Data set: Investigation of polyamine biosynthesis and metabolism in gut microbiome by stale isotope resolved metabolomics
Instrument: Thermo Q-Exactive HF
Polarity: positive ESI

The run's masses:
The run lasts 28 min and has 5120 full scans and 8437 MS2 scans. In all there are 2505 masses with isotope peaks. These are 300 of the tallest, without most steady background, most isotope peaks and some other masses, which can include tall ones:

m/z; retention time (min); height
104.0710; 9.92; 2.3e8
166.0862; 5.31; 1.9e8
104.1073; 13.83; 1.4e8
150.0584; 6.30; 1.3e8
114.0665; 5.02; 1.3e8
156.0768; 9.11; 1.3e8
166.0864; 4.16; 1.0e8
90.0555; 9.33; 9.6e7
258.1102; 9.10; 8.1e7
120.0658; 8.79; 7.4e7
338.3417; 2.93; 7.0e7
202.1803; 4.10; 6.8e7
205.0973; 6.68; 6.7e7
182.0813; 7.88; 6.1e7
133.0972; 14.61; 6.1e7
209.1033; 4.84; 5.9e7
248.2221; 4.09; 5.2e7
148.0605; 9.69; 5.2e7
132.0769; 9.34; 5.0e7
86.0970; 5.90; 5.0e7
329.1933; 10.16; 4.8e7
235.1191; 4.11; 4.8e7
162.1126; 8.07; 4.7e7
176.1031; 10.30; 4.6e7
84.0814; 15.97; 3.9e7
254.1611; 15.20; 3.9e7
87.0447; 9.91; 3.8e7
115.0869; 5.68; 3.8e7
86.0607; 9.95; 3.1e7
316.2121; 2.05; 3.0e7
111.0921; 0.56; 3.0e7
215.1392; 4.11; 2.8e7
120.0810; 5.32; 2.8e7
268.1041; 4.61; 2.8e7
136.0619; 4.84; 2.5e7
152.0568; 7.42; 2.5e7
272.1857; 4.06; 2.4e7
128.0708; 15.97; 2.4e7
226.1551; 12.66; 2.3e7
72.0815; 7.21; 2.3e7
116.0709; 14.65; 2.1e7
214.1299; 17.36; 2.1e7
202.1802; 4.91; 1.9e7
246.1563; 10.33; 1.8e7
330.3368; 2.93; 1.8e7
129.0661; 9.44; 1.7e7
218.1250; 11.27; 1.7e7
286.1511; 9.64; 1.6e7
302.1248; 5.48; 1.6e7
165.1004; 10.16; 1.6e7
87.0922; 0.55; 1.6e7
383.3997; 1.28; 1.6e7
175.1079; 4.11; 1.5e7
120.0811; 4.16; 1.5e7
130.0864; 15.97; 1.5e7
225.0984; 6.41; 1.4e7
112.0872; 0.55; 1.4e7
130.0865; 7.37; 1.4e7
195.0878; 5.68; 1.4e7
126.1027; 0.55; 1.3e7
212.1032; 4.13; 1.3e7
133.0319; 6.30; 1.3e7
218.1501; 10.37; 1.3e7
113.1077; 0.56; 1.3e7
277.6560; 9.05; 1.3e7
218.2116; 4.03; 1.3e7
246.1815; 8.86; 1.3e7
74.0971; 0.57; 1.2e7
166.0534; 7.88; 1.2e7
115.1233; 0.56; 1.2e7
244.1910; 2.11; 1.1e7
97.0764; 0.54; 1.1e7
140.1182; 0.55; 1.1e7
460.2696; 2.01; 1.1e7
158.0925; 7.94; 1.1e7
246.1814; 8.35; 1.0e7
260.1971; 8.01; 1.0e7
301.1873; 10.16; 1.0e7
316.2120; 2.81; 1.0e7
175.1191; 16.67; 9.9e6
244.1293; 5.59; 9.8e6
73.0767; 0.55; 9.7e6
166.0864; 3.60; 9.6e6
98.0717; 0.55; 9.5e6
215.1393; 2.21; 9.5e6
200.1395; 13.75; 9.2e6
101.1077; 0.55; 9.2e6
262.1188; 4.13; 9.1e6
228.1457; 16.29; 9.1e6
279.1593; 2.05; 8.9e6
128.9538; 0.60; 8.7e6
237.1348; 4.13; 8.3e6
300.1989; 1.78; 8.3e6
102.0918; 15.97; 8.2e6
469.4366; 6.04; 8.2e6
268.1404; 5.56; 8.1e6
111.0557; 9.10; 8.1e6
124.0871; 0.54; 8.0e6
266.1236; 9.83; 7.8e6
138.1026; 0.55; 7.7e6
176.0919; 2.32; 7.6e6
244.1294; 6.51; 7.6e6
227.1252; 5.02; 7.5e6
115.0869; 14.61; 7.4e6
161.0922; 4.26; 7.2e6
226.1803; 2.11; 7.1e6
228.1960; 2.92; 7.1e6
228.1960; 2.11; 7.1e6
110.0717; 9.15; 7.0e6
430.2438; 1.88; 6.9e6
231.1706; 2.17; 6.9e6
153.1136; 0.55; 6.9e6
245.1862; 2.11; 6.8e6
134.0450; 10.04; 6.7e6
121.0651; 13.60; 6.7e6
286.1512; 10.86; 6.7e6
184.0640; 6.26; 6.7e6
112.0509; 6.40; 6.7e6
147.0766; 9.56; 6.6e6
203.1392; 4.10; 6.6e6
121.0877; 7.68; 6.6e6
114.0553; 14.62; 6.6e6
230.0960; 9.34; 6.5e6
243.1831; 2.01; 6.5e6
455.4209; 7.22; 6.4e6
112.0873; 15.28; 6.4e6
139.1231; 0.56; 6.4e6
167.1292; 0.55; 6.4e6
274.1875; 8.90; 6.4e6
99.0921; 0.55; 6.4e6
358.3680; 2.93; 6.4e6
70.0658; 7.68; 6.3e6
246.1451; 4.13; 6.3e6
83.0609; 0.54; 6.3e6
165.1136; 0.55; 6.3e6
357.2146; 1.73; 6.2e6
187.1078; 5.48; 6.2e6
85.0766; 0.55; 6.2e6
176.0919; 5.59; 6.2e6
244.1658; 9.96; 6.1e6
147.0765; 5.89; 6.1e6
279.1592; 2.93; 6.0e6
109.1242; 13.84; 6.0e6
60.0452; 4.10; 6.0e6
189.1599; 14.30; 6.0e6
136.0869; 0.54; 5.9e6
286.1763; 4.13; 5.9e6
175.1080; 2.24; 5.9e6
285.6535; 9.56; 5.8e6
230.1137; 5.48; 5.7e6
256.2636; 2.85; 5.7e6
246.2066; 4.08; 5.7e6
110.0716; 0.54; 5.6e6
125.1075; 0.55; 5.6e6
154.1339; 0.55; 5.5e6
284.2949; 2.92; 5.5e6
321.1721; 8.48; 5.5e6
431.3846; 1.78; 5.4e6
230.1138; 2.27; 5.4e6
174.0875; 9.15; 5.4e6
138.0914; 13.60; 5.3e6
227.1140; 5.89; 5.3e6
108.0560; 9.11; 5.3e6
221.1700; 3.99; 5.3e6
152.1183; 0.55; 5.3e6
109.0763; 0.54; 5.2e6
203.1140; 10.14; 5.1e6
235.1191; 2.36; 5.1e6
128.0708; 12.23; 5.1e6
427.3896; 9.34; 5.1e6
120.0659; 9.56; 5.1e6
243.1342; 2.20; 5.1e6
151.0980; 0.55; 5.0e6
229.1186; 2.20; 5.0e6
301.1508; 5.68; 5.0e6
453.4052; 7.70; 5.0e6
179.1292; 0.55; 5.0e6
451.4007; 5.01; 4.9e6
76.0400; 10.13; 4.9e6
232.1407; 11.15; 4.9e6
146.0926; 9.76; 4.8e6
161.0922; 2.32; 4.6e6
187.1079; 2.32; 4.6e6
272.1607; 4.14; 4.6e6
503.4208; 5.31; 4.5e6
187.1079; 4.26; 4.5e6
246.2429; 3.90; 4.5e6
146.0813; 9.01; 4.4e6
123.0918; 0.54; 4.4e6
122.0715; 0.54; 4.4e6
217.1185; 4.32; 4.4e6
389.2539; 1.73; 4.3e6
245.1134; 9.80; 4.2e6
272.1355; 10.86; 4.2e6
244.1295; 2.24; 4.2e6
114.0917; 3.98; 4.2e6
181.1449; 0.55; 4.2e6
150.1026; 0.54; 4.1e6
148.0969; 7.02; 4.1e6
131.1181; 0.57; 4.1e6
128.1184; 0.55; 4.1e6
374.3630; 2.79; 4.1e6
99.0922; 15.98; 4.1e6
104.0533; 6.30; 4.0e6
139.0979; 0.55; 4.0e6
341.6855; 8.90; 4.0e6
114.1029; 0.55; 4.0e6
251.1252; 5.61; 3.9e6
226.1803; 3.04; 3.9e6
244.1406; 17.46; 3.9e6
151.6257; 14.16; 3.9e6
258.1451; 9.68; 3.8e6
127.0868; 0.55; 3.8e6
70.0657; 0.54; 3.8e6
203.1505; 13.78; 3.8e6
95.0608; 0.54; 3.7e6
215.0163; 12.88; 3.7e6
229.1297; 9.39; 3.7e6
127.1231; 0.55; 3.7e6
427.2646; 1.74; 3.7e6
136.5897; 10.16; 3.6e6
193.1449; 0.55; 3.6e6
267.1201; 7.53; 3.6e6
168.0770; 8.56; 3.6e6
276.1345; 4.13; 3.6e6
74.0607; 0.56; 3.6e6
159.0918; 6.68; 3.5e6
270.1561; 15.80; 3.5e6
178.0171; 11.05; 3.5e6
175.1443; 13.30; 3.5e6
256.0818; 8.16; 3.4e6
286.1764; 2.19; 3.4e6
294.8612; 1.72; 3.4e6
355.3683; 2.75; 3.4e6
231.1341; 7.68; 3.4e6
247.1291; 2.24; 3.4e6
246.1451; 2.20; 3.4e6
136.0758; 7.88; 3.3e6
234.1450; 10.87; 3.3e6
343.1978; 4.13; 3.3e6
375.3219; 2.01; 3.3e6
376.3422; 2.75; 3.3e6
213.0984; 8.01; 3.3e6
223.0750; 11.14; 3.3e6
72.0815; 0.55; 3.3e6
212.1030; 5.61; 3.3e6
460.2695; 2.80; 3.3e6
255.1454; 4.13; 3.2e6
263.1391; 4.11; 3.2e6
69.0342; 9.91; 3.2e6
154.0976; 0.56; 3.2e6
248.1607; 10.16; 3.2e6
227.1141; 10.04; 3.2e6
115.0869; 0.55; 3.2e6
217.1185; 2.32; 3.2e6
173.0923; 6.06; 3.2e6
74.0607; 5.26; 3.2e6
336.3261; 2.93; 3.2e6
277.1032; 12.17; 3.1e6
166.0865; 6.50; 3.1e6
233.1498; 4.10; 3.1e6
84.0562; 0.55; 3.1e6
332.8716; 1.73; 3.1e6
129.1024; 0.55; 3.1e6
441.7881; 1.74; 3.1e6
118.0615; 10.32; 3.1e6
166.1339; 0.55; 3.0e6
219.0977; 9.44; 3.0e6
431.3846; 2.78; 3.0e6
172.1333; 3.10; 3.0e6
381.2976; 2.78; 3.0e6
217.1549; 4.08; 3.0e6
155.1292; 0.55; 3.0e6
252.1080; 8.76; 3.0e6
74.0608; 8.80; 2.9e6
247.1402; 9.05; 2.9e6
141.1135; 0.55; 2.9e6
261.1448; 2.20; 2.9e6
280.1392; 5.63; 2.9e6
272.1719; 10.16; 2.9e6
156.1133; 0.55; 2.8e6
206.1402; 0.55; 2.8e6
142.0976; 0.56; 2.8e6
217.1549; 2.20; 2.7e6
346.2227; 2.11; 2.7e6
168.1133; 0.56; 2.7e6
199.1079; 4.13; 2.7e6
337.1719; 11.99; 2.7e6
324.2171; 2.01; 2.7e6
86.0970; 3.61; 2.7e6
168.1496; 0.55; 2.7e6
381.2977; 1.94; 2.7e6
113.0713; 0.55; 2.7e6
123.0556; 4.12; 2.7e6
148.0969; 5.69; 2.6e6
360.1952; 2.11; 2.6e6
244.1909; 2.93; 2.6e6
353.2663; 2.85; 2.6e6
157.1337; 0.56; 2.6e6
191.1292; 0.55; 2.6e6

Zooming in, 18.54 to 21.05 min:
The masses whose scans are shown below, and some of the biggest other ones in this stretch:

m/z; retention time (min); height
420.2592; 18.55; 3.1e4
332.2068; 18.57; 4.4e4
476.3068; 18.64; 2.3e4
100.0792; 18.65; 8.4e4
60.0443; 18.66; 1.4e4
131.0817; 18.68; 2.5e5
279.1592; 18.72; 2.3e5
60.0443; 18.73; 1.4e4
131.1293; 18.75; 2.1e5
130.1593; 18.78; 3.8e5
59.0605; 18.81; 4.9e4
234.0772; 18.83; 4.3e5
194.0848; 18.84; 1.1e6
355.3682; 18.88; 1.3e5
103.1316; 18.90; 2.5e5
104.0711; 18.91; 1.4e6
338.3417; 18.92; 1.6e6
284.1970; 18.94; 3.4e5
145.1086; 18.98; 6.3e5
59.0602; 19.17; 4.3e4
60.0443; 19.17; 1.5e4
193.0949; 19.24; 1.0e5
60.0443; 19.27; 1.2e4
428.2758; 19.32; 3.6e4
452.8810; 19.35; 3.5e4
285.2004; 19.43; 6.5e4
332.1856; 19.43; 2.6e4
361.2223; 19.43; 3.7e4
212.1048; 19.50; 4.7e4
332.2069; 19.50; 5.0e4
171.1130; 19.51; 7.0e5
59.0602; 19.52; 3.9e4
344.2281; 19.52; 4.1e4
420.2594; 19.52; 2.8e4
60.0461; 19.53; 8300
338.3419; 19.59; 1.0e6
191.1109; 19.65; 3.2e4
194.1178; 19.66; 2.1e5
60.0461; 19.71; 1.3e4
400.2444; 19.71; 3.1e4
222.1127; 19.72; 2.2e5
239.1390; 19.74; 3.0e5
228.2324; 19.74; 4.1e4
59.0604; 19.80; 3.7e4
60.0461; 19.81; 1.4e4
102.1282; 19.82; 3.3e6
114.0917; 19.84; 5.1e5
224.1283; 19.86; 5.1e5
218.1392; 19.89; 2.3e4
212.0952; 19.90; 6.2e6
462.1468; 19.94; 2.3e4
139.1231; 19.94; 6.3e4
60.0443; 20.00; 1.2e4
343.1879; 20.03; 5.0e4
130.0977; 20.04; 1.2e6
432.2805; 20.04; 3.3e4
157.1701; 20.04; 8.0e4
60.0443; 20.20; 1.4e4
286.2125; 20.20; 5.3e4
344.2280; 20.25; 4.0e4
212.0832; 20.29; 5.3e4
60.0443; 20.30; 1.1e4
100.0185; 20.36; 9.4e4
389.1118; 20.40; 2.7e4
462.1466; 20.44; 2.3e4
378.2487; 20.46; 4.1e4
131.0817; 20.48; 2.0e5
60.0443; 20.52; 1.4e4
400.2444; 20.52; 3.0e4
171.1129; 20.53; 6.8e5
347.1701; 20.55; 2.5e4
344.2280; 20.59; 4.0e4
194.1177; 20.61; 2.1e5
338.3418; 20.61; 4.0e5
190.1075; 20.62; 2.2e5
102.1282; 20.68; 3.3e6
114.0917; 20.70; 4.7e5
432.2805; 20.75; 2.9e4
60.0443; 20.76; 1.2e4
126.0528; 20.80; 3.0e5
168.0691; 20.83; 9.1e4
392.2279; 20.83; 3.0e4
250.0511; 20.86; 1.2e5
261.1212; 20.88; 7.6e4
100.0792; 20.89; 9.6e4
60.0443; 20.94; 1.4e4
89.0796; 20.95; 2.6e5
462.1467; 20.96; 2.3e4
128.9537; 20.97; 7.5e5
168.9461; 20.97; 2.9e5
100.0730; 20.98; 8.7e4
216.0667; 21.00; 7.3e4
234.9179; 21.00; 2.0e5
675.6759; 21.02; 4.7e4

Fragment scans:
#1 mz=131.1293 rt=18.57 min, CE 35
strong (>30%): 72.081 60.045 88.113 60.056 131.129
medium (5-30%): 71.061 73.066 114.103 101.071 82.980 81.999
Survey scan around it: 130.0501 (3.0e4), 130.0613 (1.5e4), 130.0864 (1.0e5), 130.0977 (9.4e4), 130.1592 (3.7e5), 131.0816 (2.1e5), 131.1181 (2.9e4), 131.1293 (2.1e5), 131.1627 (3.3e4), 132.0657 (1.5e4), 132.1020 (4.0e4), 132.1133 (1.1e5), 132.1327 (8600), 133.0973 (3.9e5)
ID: [M+H]+ of C5H14N4; best candidate, uncertain: Agmatine, N=C(N)NCCCCN. The spectrum may be mixed.

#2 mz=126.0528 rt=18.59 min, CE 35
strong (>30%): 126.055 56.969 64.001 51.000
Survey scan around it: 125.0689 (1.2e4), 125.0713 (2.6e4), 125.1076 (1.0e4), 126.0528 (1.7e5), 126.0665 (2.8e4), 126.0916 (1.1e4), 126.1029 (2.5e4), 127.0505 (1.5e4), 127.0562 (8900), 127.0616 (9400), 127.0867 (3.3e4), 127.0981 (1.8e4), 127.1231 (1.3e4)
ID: Best ion formula, uncertain: C4H9NNaO2+. This ion alone may not settle the call.

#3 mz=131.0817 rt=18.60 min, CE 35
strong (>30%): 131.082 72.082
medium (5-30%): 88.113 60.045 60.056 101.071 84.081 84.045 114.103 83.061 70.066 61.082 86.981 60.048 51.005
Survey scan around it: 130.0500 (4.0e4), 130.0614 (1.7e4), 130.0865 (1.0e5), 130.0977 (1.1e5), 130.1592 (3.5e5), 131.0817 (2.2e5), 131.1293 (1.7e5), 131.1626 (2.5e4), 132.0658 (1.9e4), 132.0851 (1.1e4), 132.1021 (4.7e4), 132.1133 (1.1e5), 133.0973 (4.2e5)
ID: Likely formula C5H10N2O2 ([M+H]+, ion C5H11N2O2+). Estimated probability 0.73.
Fragment ions:
  131.082: C5H11N2O2+ precursor
  101.071: C4H9N2O+
  84.045: C4H6NO+
  83.061: C4H7N2+
  72.082: C4H10N+
  70.066: C4H8N+
  60.045: C2H6NO+

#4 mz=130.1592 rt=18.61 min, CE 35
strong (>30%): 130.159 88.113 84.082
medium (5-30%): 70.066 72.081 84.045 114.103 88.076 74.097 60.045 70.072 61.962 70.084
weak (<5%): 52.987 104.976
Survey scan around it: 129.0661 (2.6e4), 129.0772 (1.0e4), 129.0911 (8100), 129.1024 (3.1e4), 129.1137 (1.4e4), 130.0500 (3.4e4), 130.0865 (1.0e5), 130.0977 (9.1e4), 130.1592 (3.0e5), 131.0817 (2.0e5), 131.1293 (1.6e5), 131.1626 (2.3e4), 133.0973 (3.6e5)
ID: Composition C8H20N+; not identified further.

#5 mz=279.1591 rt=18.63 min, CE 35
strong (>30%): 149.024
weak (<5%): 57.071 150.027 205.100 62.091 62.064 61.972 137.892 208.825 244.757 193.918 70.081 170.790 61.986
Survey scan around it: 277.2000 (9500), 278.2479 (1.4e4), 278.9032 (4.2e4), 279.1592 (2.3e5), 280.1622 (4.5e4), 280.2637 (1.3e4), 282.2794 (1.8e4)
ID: [M+H]+ of C16H22O4; a weak lead is Diisobutyl phthalate, CC(C)COC(=O)c1ccccc1C(=O)OCC(C)C or something close to it. Estimated probability 0.52. Likely class: Benzene and substituted derivatives. This scan alone may not settle the call.
Fragment ions:
  149.024: C8H5O3+

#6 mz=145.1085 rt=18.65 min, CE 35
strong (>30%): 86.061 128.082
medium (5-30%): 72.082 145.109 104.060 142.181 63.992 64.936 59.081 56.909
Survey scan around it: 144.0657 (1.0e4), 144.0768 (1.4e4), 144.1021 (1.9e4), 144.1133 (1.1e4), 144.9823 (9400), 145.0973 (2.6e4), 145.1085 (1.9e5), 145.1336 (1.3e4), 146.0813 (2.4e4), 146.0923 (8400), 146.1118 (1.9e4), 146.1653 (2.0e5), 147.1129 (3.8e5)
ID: [M+H]+ of C5H12N4O, probably 4-guanidinobutanamide, NC(=O)CCCN=C(N)N. This scan alone may not settle the call. Estimated probability 0.76.
Fragment ions:
  145.109: C5H13N4O+ precursor
  128.082: C5H10N3O+
  86.061: C4H8NO+ (*CCCC(N)=O)
  72.082: C4H10N+
Ranked candidates for C5H12N4O [M+H]+:
  76% 4-guanidinobutanamide, NC(=O)CCCN=C(N)N
  24% not listed

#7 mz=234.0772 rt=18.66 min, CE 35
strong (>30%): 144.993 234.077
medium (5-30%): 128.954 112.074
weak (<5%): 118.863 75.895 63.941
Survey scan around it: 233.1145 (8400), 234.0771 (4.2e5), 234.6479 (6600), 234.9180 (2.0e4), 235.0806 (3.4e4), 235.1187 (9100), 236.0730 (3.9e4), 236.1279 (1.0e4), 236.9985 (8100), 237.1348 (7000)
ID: Likely formula C7H17NO4S ([M+Na]+, ion C7H17NNaO4S+). Estimated probability 0.86.
Fragment ions:
  234.077: C7H17NNaO4S+ precursor
  144.993: C3H6NaO3S+
  112.074: C4H11NNaO+
Ranked candidates for C7H17NO4S [M+Na]+:
  54% C[N+](C)(CCO)CCCS(=O)(=O)[O-]
  46% not listed

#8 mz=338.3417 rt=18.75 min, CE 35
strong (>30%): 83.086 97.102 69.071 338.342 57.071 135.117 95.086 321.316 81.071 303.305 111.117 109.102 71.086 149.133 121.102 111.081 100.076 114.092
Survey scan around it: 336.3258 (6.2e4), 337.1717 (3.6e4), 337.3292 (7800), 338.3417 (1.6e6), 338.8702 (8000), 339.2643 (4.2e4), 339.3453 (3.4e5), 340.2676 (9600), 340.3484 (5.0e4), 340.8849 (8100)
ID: Likely formula C22H43NO ([M+H]+, ion C22H44NO+). Estimated probability 0.96.
Fragment ions:
  338.342: C22H44NO+ precursor
  321.316: C22H41O+
  149.133: C11H17+
  135.117: C10H15+
  121.102: C9H13+
  114.092: C6H12NO+
  111.117: C8H15+
  111.081: C7H11O+
  109.102: C8H13+
  100.076: C5H10NO+
  97.102: C7H13+
  95.086: C7H11+
  83.086: C6H11+
  81.071: C6H9+
  71.086: C5H11+
  69.071: C5H9+
  57.071: C4H9+

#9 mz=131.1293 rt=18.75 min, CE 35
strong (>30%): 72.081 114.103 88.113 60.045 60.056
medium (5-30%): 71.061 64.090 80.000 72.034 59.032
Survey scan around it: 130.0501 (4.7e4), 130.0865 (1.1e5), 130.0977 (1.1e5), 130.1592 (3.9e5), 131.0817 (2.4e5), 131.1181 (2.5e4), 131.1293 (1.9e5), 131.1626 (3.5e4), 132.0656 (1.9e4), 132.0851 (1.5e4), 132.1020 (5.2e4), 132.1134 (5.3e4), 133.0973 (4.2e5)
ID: [M+H]+ of C5H14N4; best candidate, uncertain: Agmatine, N=C(N)NCCCCN. Estimated probability 0.62. The spectrum may be mixed.
Fragment ions:
  114.103: C5H12N3+
  72.081: C4H10N+
  71.061: C3H7N2+
Ranked candidates for C5H14N4 [M+H]+:
  62% Agmatine, N=C(N)NCCCCN
  38% not listed

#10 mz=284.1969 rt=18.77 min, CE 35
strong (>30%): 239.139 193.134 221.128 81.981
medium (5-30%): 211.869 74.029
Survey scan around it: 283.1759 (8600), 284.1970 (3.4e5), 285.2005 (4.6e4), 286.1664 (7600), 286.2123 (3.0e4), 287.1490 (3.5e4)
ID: Best ion formula, uncertain: C14H26N3O3+. Estimated probability 0.86.
Fragment ions:
  239.139: C12H19N2O3+
  221.128: C12H17N2O2+
  193.134: C11H17N2O+

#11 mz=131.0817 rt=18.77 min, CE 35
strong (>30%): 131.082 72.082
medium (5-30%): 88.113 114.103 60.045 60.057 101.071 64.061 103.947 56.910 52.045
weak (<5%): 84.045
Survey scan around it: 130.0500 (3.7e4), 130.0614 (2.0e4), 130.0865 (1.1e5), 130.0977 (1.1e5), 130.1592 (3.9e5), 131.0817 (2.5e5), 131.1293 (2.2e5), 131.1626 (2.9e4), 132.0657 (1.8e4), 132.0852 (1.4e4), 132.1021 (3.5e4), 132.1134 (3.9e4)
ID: Likely formula C5H10N2O2 ([M+H]+, ion C5H11N2O2+). Estimated probability 0.71. The spectrum may be mixed.
Fragment ions:
  131.082: C5H11N2O2+ precursor
  101.071: C4H9N2O+
  84.045: C4H6NO+
  72.082: C4H10N+
  60.045: C2H6NO+

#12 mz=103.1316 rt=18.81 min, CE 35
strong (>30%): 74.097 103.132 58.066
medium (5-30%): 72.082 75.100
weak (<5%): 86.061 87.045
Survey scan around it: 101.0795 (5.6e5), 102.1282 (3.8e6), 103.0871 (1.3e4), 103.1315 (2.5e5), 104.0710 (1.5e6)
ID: [M+H]+ of C6H15N; best candidate, uncertain: Triethylamine, CCN(CC)CC. The selected precursor is its M+1 isotope peak. Estimated probability 0.62.

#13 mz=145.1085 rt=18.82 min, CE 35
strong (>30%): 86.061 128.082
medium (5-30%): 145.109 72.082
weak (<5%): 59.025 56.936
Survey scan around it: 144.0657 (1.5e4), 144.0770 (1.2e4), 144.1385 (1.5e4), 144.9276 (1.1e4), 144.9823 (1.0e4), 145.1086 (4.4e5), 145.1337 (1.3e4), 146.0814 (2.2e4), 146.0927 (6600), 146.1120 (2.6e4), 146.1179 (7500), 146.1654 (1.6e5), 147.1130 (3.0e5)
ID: [M+H]+ of C5H12N4O, probably 4-guanidinobutanamide, NC(=O)CCCN=C(N)N. Estimated probability 0.73.
Fragment ions:
  145.109: C5H13N4O+ precursor
  128.082: C5H10N3O+
  86.061: C4H8NO+ (*CCCC(N)=O)
  72.082: C4H10N+
Ranked candidates for C5H12N4O [M+H]+:
  73% 4-guanidinobutanamide, NC(=O)CCCN=C(N)N
  4% N-[3-(diaminomethylideneamino)propyl]formamide, NC(N)=NCCCNC=O
  4% 4-(hydrazinylmethylideneamino)butanamide, NN=CNCCCC(N)=O
  19% not listed

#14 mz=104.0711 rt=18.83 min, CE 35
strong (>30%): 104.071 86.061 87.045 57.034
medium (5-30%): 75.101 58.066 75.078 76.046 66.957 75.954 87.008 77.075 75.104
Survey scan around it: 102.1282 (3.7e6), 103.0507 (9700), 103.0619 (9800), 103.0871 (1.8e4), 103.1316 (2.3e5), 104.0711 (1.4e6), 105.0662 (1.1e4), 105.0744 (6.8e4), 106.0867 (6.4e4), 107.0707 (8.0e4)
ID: [M+H]+ of C4H9NO2; a weak lead is 3-aminoisobutanoic acid, CC(CN)C(=O)O or something close to it. This scan alone may not settle the call. Estimated probability 0.54.
Fragment ions:
  104.071: C4H10NO2+ precursor
  87.045: C4H7O2+
  86.061: C4H8NO+
  58.066: C3H8N+
  57.034: C3H5O+
Ranked candidates for C4H9NO2 [M+H]+:
  44% 3-aminoisobutanoic acid, CC(CN)C(=O)O
  56% not listed

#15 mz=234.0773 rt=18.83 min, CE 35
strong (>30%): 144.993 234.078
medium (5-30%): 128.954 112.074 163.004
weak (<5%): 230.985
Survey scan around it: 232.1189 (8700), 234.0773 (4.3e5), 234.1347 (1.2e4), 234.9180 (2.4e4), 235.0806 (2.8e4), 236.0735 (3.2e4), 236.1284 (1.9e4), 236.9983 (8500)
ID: Best ion formula, uncertain: C7H17NNaO4S+. Estimated probability 0.68.
Fragment ions:
  234.078: C7H17NNaO4S+ precursor
  163.004: C3H8NaO4S+
  144.993: C3H6NaO3S+
  112.074: C4H11NNaO+
Ranked candidates for C7H17NO4S [M+Na]+:
  49% C[N+](C)(CCO)CCCS(=O)(=O)[O-]
  51% not listed

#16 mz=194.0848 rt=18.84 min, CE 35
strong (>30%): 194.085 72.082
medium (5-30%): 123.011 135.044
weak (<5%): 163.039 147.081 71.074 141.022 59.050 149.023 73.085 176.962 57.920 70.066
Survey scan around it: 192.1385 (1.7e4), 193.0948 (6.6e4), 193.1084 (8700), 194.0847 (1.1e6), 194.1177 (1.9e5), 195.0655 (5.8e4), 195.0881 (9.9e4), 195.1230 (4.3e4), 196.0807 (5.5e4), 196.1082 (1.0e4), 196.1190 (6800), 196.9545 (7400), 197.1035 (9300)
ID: [M+H-H2O]+ of C7H17NO4S; a weak lead is 3-[2-hydroxypropyl(methyl)amino]propane-1-sulfonic acid, CC(O)CN(C)CCCS(=O)(=O)O or something close to it. Estimated probability 0.50.
Fragment ions:
  194.085: C7H16NO3S+ precursor
  123.011: C3H7O3S+
  72.082: C4H10N+
Ranked candidates for C7H17NO4S [M+H-H2O]+:
  27% 3-[2-hydroxypropyl(methyl)amino]propane-1-sulfonic acid, CC(O)CN(C)CCCS(=O)(=O)O
  3% C[N+](C)(CCO)CCCS(=O)(=O)[O-]
  70% not listed

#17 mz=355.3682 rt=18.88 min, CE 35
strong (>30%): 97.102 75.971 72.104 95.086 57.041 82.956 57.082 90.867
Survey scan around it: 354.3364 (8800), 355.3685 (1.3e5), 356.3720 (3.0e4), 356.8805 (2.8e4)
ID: Best ion formula, uncertain: C22H47N2O+. This scan alone may not settle the call. Much of the strong signal is not assigned to this ion.

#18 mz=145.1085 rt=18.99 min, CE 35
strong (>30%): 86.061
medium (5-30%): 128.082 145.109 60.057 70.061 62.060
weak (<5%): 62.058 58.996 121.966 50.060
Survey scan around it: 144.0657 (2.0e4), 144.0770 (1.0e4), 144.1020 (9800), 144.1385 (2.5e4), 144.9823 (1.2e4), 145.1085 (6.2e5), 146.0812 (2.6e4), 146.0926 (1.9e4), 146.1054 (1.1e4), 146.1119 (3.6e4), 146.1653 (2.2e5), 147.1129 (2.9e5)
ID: Likely formula C5H12N4O ([M+H]+, ion C5H13N4O+). Estimated probability 0.98.
Fragment ions:
  145.109: C5H13N4O+ precursor
  128.082: C5H10N3O+
  86.061: C4H8NO+
  62.060: C2H8NO+
Ranked candidates for C5H12N4O [M+H]+:
  46% 4-guanidinobutanamide, NC(=O)CCCN=C(N)N
  54% not listed

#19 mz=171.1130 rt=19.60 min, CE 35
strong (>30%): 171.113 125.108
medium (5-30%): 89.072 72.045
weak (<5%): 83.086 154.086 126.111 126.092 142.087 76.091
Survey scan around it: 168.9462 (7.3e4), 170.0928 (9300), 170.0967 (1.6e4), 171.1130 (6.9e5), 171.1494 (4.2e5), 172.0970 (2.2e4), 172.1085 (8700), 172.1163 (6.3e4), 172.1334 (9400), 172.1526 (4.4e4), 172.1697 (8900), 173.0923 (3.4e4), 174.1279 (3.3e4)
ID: Likely formula C8H14N2O2 ([M+H]+, ion C8H15N2O2+). Estimated probability 0.84.
Fragment ions:
  171.113: C8H15N2O2+ precursor
  154.086: C8H12NO2+
  125.108: C7H13N2+
  89.072: C3H9N2O+
  83.086: C6H11+
  72.045: C3H6NO+

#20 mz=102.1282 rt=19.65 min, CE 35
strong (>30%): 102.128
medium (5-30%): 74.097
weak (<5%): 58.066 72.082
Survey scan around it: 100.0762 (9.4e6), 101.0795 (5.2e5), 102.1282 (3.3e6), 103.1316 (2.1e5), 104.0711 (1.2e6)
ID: Likely formula C6H15N ([M+H]+, ion C6H16N+). Estimated probability 0.92.
Fragment ions:
  102.128: C6H16N+ precursor
  74.097: C4H12N+
  72.082: C4H10N+
  58.066: C3H8N+
Ranked candidates for C6H15N [M+H]+:
  45% Triethylamine, CCN(CC)CC
  55% not listed

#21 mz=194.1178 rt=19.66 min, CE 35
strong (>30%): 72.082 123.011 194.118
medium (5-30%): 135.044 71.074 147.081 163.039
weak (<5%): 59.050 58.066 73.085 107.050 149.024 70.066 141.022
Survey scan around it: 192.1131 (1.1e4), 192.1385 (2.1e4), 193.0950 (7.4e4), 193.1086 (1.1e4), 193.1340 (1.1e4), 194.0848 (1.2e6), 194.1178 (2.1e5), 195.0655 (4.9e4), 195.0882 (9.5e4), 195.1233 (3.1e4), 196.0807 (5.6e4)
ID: Composition C11H16NO2+; not identified further. Estimated probability 1.00.
Fragment ions:
  194.118: C11H16NO2+ precursor
  147.081: C10H11O+
  135.044: C8H7O2+
  72.082: C4H10N+
  59.050: C3H7O+

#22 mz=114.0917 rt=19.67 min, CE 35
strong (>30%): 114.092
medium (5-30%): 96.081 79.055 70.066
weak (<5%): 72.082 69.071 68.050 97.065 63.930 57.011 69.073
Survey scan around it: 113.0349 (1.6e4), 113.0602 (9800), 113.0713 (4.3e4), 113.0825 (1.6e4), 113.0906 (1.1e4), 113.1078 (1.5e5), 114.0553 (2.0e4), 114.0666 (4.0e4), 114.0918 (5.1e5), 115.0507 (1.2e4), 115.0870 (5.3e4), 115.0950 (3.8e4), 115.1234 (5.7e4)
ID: Composition C6H12NO+; not identified further. Estimated probability 0.99.
Fragment ions:
  114.092: C6H12NO+ precursor
  97.065: C6H9O+
  96.081: C6H10N+
  79.055: C6H7+
  72.082: C4H10N+
  70.066: C4H8N+
  69.071: C5H9+
  68.050: C4H6N+

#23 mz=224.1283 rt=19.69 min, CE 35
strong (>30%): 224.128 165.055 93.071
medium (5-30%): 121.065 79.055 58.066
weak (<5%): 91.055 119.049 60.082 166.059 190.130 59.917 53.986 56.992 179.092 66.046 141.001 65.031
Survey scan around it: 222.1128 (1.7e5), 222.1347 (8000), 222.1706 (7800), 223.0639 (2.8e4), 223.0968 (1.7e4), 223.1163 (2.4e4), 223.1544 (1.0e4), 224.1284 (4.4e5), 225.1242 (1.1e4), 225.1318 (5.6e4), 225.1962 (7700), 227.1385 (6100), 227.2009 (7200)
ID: Composition C12H18NO3+; not identified further. Estimated probability 1.00.
Fragment ions:
  224.128: C12H18NO3+ precursor
  165.055: C9H9O3+
  121.065: C8H9O+
  119.049: C8H7O+
  93.071: C7H9+
  91.055: C7H7+
  79.055: C6H7+
  60.082: C3H10N+
  58.066: C3H8N+
Ranked candidates for C12H18NO3 [M]+:
  10% tyrosine betaine, C[N+](C)(C)C(Cc1ccc(O)cc1)C(=O)O
  5% C[N+](C)(C)CC(OC(=O)O)c1ccccc1 (in silico)
  85% not listed

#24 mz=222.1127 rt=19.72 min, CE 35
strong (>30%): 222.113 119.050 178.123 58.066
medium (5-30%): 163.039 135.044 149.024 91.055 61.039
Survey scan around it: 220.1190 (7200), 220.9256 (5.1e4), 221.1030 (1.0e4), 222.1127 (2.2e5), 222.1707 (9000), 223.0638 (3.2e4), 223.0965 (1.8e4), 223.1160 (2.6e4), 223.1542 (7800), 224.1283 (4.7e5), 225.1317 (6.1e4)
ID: Composition C12H16NO3+; not identified further. Estimated probability 1.00.
Fragment ions:
  222.113: C12H16NO3+ precursor
  178.123: C11H16NO+
  163.039: C9H7O3+
  149.024: C8H5O3+
  135.044: C8H7O2+
  119.050: C8H7O+
  91.055: C7H7+
  58.066: C3H8N+
Ranked candidates for C12H16NO3 [M]+:
  9% C[N+](C)(C)CC(=O)c1ccc(C(=O)O)cc1 (in silico)
  7% C[N+](C)(C)C(C(=O)O)C(=O)c1ccccc1 (in silico)
  84% not listed

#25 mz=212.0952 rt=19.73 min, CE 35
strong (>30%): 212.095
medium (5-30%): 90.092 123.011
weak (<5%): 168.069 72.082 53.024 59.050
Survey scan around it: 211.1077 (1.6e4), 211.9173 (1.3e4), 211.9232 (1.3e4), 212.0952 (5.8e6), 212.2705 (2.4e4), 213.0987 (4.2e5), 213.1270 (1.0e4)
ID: Composition C7H18NO4S+; not identified further. Estimated probability 1.00.
Fragment ions:
  212.095: C7H18NO4S+ precursor
  168.069: C5H14NO3S+
  123.011: C3H7O3S+
  90.092: C4H12NO+
  72.082: C4H10N+
  59.050: C3H7O+

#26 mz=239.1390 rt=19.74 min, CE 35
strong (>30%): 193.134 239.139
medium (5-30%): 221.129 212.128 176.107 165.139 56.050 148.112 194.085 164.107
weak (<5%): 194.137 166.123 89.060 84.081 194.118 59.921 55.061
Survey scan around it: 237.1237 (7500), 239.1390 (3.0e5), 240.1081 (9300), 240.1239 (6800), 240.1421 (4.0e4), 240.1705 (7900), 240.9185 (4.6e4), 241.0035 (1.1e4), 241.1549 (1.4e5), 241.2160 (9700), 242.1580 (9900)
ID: Composition C12H19N2O3+; not identified further. Estimated probability 0.98.
Fragment ions:
  239.139: C12H19N2O3+ precursor
  221.129: C12H17N2O2+
  212.128: C11H18NO3+
  193.134: C11H17N2O+
  176.107: C11H14NO+
  166.123: C10H16NO+
  165.139: C10H17N2+
  164.107: C10H14NO+
  148.112: C10H14N+
  56.050: C3H6N+

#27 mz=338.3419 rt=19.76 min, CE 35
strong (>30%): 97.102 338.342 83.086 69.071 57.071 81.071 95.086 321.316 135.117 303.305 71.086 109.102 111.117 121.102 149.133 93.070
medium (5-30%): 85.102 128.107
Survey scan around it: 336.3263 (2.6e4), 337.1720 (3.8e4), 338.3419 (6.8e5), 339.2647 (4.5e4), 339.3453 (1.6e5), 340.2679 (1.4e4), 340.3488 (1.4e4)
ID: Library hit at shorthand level: FA 22:1 amide | C22H43NO | [M+H]+. Double-bond position and branching are not determined.
Fragment ions:
  338.342: C22H44NO+ precursor
  321.316: C22H41O+
  149.133: C11H17+
  135.117: C10H15+
  128.107: C7H14NO+
  121.102: C9H13+
  111.117: C8H15+
  109.102: C8H13+
  97.102: C7H13+
  95.086: C7H11+
  93.070: C7H9+
  85.102: C6H13+
  83.086: C6H11+
  81.071: C6H9+
  71.086: C5H11+
  69.071: C5H9+
  57.071: C4H9+

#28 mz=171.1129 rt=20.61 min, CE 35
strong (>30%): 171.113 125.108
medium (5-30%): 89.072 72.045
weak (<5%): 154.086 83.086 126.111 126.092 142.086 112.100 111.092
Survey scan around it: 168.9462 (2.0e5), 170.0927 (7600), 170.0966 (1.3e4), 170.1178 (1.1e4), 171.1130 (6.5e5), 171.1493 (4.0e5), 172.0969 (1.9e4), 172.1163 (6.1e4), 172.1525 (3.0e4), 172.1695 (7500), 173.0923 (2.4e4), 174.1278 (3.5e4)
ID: Composition C8H15N2O2+; not identified further. Estimated probability 0.99.
Fragment ions:
  171.113: C8H15N2O2+ precursor
  154.086: C8H12NO2+
  125.108: C7H13N2+
  89.072: C3H9N2O+
  83.086: C6H11+
  72.045: C3H6NO+

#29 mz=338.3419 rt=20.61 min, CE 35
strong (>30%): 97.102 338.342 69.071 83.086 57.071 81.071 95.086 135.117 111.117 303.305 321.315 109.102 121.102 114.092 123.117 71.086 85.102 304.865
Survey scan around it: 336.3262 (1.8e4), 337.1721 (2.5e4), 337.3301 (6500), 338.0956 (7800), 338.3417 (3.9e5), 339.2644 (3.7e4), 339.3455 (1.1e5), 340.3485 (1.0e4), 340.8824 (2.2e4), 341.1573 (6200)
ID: C22H43NO, seen as [M+H]+: FA 22:1 amide. Double-bond position and branching are not determined.
Fragment ions:
  338.342: C22H44NO+ precursor
  321.315: C22H41O+
  303.305: C22H39+
  135.117: C10H15+
  123.117: C9H15+
  121.102: C9H13+
  114.092: C6H12NO+
  111.117: C8H15+
  109.102: C8H13+
  97.102: C7H13+
  95.086: C7H11+
  85.102: C6H13+
  83.086: C6H11+
  81.071: C6H9+
  71.086: C5H11+
  69.071: C5H9+
  57.071: C4H9+

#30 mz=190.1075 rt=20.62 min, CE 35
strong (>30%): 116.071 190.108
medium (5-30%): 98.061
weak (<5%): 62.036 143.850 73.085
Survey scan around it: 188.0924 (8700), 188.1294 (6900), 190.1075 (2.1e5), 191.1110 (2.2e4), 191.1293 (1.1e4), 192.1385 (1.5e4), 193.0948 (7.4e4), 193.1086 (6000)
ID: Composition C8H16NO4+; not identified further. Estimated probability 0.99.
Fragment ions:
  190.108: C8H16NO4+ precursor
  116.071: C5H10NO2+
  98.061: C5H8NO+

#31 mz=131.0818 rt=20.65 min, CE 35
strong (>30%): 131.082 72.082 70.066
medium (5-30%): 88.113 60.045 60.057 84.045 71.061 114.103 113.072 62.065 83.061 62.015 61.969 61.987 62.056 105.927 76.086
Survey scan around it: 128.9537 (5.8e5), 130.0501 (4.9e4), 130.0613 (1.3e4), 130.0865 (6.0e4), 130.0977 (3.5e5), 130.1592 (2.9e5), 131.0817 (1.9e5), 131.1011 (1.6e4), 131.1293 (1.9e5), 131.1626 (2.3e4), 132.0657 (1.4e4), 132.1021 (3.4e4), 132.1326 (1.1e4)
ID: Composition C5H11N2O2+; not identified further. Estimated probability 0.97.
Fragment ions:
  131.082: C5H11N2O2+ precursor
  113.072: C5H9N2O+
  84.045: C4H6NO+
  83.061: C4H7N2+
  72.082: C4H10N+
  71.061: C3H7N2+
  70.066: C4H8N+
  60.045: C2H6NO+

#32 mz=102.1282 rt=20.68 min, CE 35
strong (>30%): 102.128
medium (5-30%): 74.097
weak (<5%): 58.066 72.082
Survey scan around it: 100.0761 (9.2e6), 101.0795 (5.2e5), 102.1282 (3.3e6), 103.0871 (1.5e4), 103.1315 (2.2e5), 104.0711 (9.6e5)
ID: Likely formula C6H15N ([M+H]+, ion C6H16N+). Estimated probability 0.92.
Fragment ions:
  102.128: C6H16N+ precursor
  74.097: C4H12N+
  72.082: C4H10N+
  58.066: C3H8N+
Ranked candidates for C6H15N [M+H]+:
  45% Triethylamine, CCN(CC)CC
  55% not listed

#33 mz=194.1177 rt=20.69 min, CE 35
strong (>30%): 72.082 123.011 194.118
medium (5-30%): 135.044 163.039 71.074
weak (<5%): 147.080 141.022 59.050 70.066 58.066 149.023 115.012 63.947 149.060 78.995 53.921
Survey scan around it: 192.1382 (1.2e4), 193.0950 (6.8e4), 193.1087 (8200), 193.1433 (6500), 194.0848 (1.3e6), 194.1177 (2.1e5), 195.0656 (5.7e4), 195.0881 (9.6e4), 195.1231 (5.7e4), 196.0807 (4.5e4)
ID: Composition C11H16NO2+; not identified further. Estimated probability 1.00.
Fragment ions:
  194.118: C11H16NO2+ precursor
  147.080: C10H11O+
  135.044: C8H7O2+
  72.082: C4H10N+

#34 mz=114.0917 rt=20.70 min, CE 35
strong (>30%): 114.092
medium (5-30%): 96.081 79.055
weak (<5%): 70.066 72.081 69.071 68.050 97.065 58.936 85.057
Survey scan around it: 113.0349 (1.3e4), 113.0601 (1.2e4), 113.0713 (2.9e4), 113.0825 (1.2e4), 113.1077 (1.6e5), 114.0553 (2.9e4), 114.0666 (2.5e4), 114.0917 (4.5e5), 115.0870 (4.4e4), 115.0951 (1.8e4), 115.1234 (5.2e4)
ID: Likely formula C6H11NO ([M+H]+, ion C6H12NO+). Estimated probability 0.81.
Fragment ions:
  114.092: C6H12NO+ precursor
  97.065: C6H9O+
  96.081: C6H10N+
  79.055: C6H7+
  72.081: C4H10N+
  70.066: C4H8N+
  69.071: C5H9+
  68.050: C4H6N+
Ranked candidates for C6H13NO2 [M+H-H2O]+:
  8% Aminocaproic acid, NCCCCCC(=O)O
  3% Leucine, CC(C)CC(N)C(=O)O
  89% not listed

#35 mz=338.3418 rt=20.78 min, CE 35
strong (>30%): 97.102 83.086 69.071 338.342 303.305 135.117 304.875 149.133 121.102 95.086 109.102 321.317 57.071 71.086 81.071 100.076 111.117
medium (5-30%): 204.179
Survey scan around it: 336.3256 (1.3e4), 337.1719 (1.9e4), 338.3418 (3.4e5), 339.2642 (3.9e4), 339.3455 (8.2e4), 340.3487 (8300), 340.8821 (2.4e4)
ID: C22H43NO, [M+H]+: FA 22:1 amide or an isomer (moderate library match).
Fragment ions:
  338.342: C22H44NO+ precursor
  321.317: C22H41O+
  303.305: C22H39+
  149.133: C11H17+
  135.117: C10H15+
  121.102: C9H13+
  111.117: C8H15+
  109.102: C8H13+
  100.076: C5H10NO+
  97.102: C7H13+
  95.086: C7H11+
  83.086: C6H11+
  81.071: C6H9+
  71.086: C5H11+
  69.071: C5H9+
  57.071: C4H9+

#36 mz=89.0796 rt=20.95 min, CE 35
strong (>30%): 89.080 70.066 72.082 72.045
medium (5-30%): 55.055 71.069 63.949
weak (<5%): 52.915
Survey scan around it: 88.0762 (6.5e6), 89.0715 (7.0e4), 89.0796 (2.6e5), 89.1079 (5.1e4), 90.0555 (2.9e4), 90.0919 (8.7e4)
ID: Not annotated.

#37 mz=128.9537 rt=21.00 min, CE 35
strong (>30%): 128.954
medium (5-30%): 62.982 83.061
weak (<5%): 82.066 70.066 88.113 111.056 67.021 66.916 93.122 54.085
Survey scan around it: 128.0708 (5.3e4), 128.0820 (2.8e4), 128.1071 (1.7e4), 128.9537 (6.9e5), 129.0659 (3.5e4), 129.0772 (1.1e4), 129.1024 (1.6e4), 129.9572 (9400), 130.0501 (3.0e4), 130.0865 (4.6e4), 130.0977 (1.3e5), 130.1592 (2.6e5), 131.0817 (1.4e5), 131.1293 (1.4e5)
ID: No confident match or formula.

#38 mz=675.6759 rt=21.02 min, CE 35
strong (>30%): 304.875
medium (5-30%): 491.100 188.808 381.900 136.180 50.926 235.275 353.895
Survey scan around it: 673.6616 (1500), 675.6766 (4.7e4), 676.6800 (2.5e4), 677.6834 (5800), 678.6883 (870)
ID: Likely inorganic or metal-containing ion. Estimated probability 0.65.

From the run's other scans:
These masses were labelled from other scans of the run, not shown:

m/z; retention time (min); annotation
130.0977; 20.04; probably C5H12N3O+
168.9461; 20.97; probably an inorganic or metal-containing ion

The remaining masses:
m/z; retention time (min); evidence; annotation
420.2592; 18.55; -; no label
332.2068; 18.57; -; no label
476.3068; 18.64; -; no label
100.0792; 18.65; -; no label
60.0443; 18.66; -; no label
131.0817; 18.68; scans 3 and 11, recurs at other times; probably C5H10N2O2 [M+H]+ (perhaps background, or a peak's tail)
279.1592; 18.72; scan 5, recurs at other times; tentatively Diisobutyl phthalate or an isomer, C16H22O4 [M+H]+, usually a lab contaminant (perhaps background, or a peak's tail)
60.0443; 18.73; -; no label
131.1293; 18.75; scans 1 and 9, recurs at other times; tentatively Agmatine, C5H14N4 [M+H]+ (the spectrum may be mixed) (perhaps background, or a peak's tail)
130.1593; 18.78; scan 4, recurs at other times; probably C8H20N+ (perhaps background, or a peak's tail)
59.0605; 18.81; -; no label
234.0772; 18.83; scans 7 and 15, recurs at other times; probably C7H17NO4S [M+Na]+ (perhaps background, or a peak's tail)
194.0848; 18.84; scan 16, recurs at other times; tentatively 3-[2-hydroxypropyl(methyl)amino]propane-1-sulfonic acid or an isomer, C7H17NO4S [M+H-H2O]+, usually a lab contaminant (perhaps background, or a peak's tail)
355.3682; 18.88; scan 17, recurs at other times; tentatively C22H47N2O+ (the spectrum may be mixed) (perhaps background, or a peak's tail)
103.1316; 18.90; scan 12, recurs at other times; perhaps an isotope peak of C6H16N+ (perhaps background, or a peak's tail)
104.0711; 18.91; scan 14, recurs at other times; tentatively 3-aminoisobutanoic acid or an isomer, C4H9NO2 [M+H]+ (perhaps background, or a peak's tail)
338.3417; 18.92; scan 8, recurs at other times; probably C22H43NO [M+H]+ (perhaps background, or a peak's tail)
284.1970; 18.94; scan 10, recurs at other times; tentatively C14H26N3O3+ (perhaps background, or a peak's tail)
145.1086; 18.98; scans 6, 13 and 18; likely 4-guanidinobutanamide, C5H12N4O [M+H]+
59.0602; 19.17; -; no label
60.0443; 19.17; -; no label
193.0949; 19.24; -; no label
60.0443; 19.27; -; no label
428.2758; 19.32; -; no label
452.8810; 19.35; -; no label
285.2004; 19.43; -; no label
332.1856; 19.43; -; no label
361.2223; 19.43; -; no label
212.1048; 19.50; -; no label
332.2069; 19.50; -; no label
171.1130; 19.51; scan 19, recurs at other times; probably C8H14N2O2 [M+H]+ (perhaps background, or a peak's tail)
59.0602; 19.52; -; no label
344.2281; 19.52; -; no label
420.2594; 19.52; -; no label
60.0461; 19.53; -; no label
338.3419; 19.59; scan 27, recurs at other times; putatively FA 22:1 amide, C22H43NO [M+H]+, usually a lab contaminant (perhaps background, or a peak's tail)
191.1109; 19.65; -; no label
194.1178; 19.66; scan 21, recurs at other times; C11H16NO2+ (perhaps background, or a peak's tail)
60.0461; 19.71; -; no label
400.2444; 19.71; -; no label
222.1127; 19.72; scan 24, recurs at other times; C12H16NO3+ (perhaps background, or a peak's tail)
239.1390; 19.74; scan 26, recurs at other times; C12H19N2O3+ (perhaps background, or a peak's tail)
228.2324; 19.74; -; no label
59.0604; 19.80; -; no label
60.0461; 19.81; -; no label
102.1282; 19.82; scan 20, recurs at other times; probably C6H15N [M+H]+ (perhaps background, or a peak's tail)
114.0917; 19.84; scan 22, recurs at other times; C6H12NO+ (perhaps background, or a peak's tail)
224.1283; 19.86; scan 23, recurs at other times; C12H18NO3+ (perhaps background, or a peak's tail)
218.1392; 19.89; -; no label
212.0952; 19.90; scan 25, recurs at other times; C7H18NO4S+ (perhaps background, or a peak's tail)
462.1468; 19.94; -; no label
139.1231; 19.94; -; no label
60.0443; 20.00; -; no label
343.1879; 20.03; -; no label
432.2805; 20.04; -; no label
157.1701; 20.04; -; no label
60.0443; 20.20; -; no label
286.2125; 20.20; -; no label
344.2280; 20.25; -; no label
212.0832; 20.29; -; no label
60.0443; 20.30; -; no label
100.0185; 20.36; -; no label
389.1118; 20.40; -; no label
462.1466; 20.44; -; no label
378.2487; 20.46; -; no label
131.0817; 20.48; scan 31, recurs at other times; C5H11N2O2+ (perhaps background, or a peak's tail)
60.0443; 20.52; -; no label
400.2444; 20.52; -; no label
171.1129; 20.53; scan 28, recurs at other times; C8H15N2O2+ (perhaps background, or a peak's tail)
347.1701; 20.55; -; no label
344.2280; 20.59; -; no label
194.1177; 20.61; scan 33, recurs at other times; C11H16NO2+ (perhaps background, or a peak's tail)
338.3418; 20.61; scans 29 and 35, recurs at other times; putatively FA 22:1 amide, C22H43NO [M+H]+, usually a lab contaminant (perhaps background, or a peak's tail)
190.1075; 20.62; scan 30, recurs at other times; C8H16NO4+ (perhaps background, or a peak's tail)
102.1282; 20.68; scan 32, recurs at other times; probably C6H15N [M+H]+ (perhaps background, or a peak's tail)
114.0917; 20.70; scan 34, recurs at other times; probably C6H11NO [M+H]+ (perhaps background, or a peak's tail)
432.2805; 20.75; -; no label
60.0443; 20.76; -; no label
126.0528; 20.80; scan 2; tentatively C4H9NNaO2+
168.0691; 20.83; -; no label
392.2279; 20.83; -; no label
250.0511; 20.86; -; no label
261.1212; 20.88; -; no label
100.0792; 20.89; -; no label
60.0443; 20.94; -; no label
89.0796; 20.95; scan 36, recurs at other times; no label (perhaps background, or a peak's tail)
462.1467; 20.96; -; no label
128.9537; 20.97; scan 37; no label
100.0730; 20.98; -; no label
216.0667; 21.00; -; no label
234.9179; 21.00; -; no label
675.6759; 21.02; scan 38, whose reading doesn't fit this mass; no label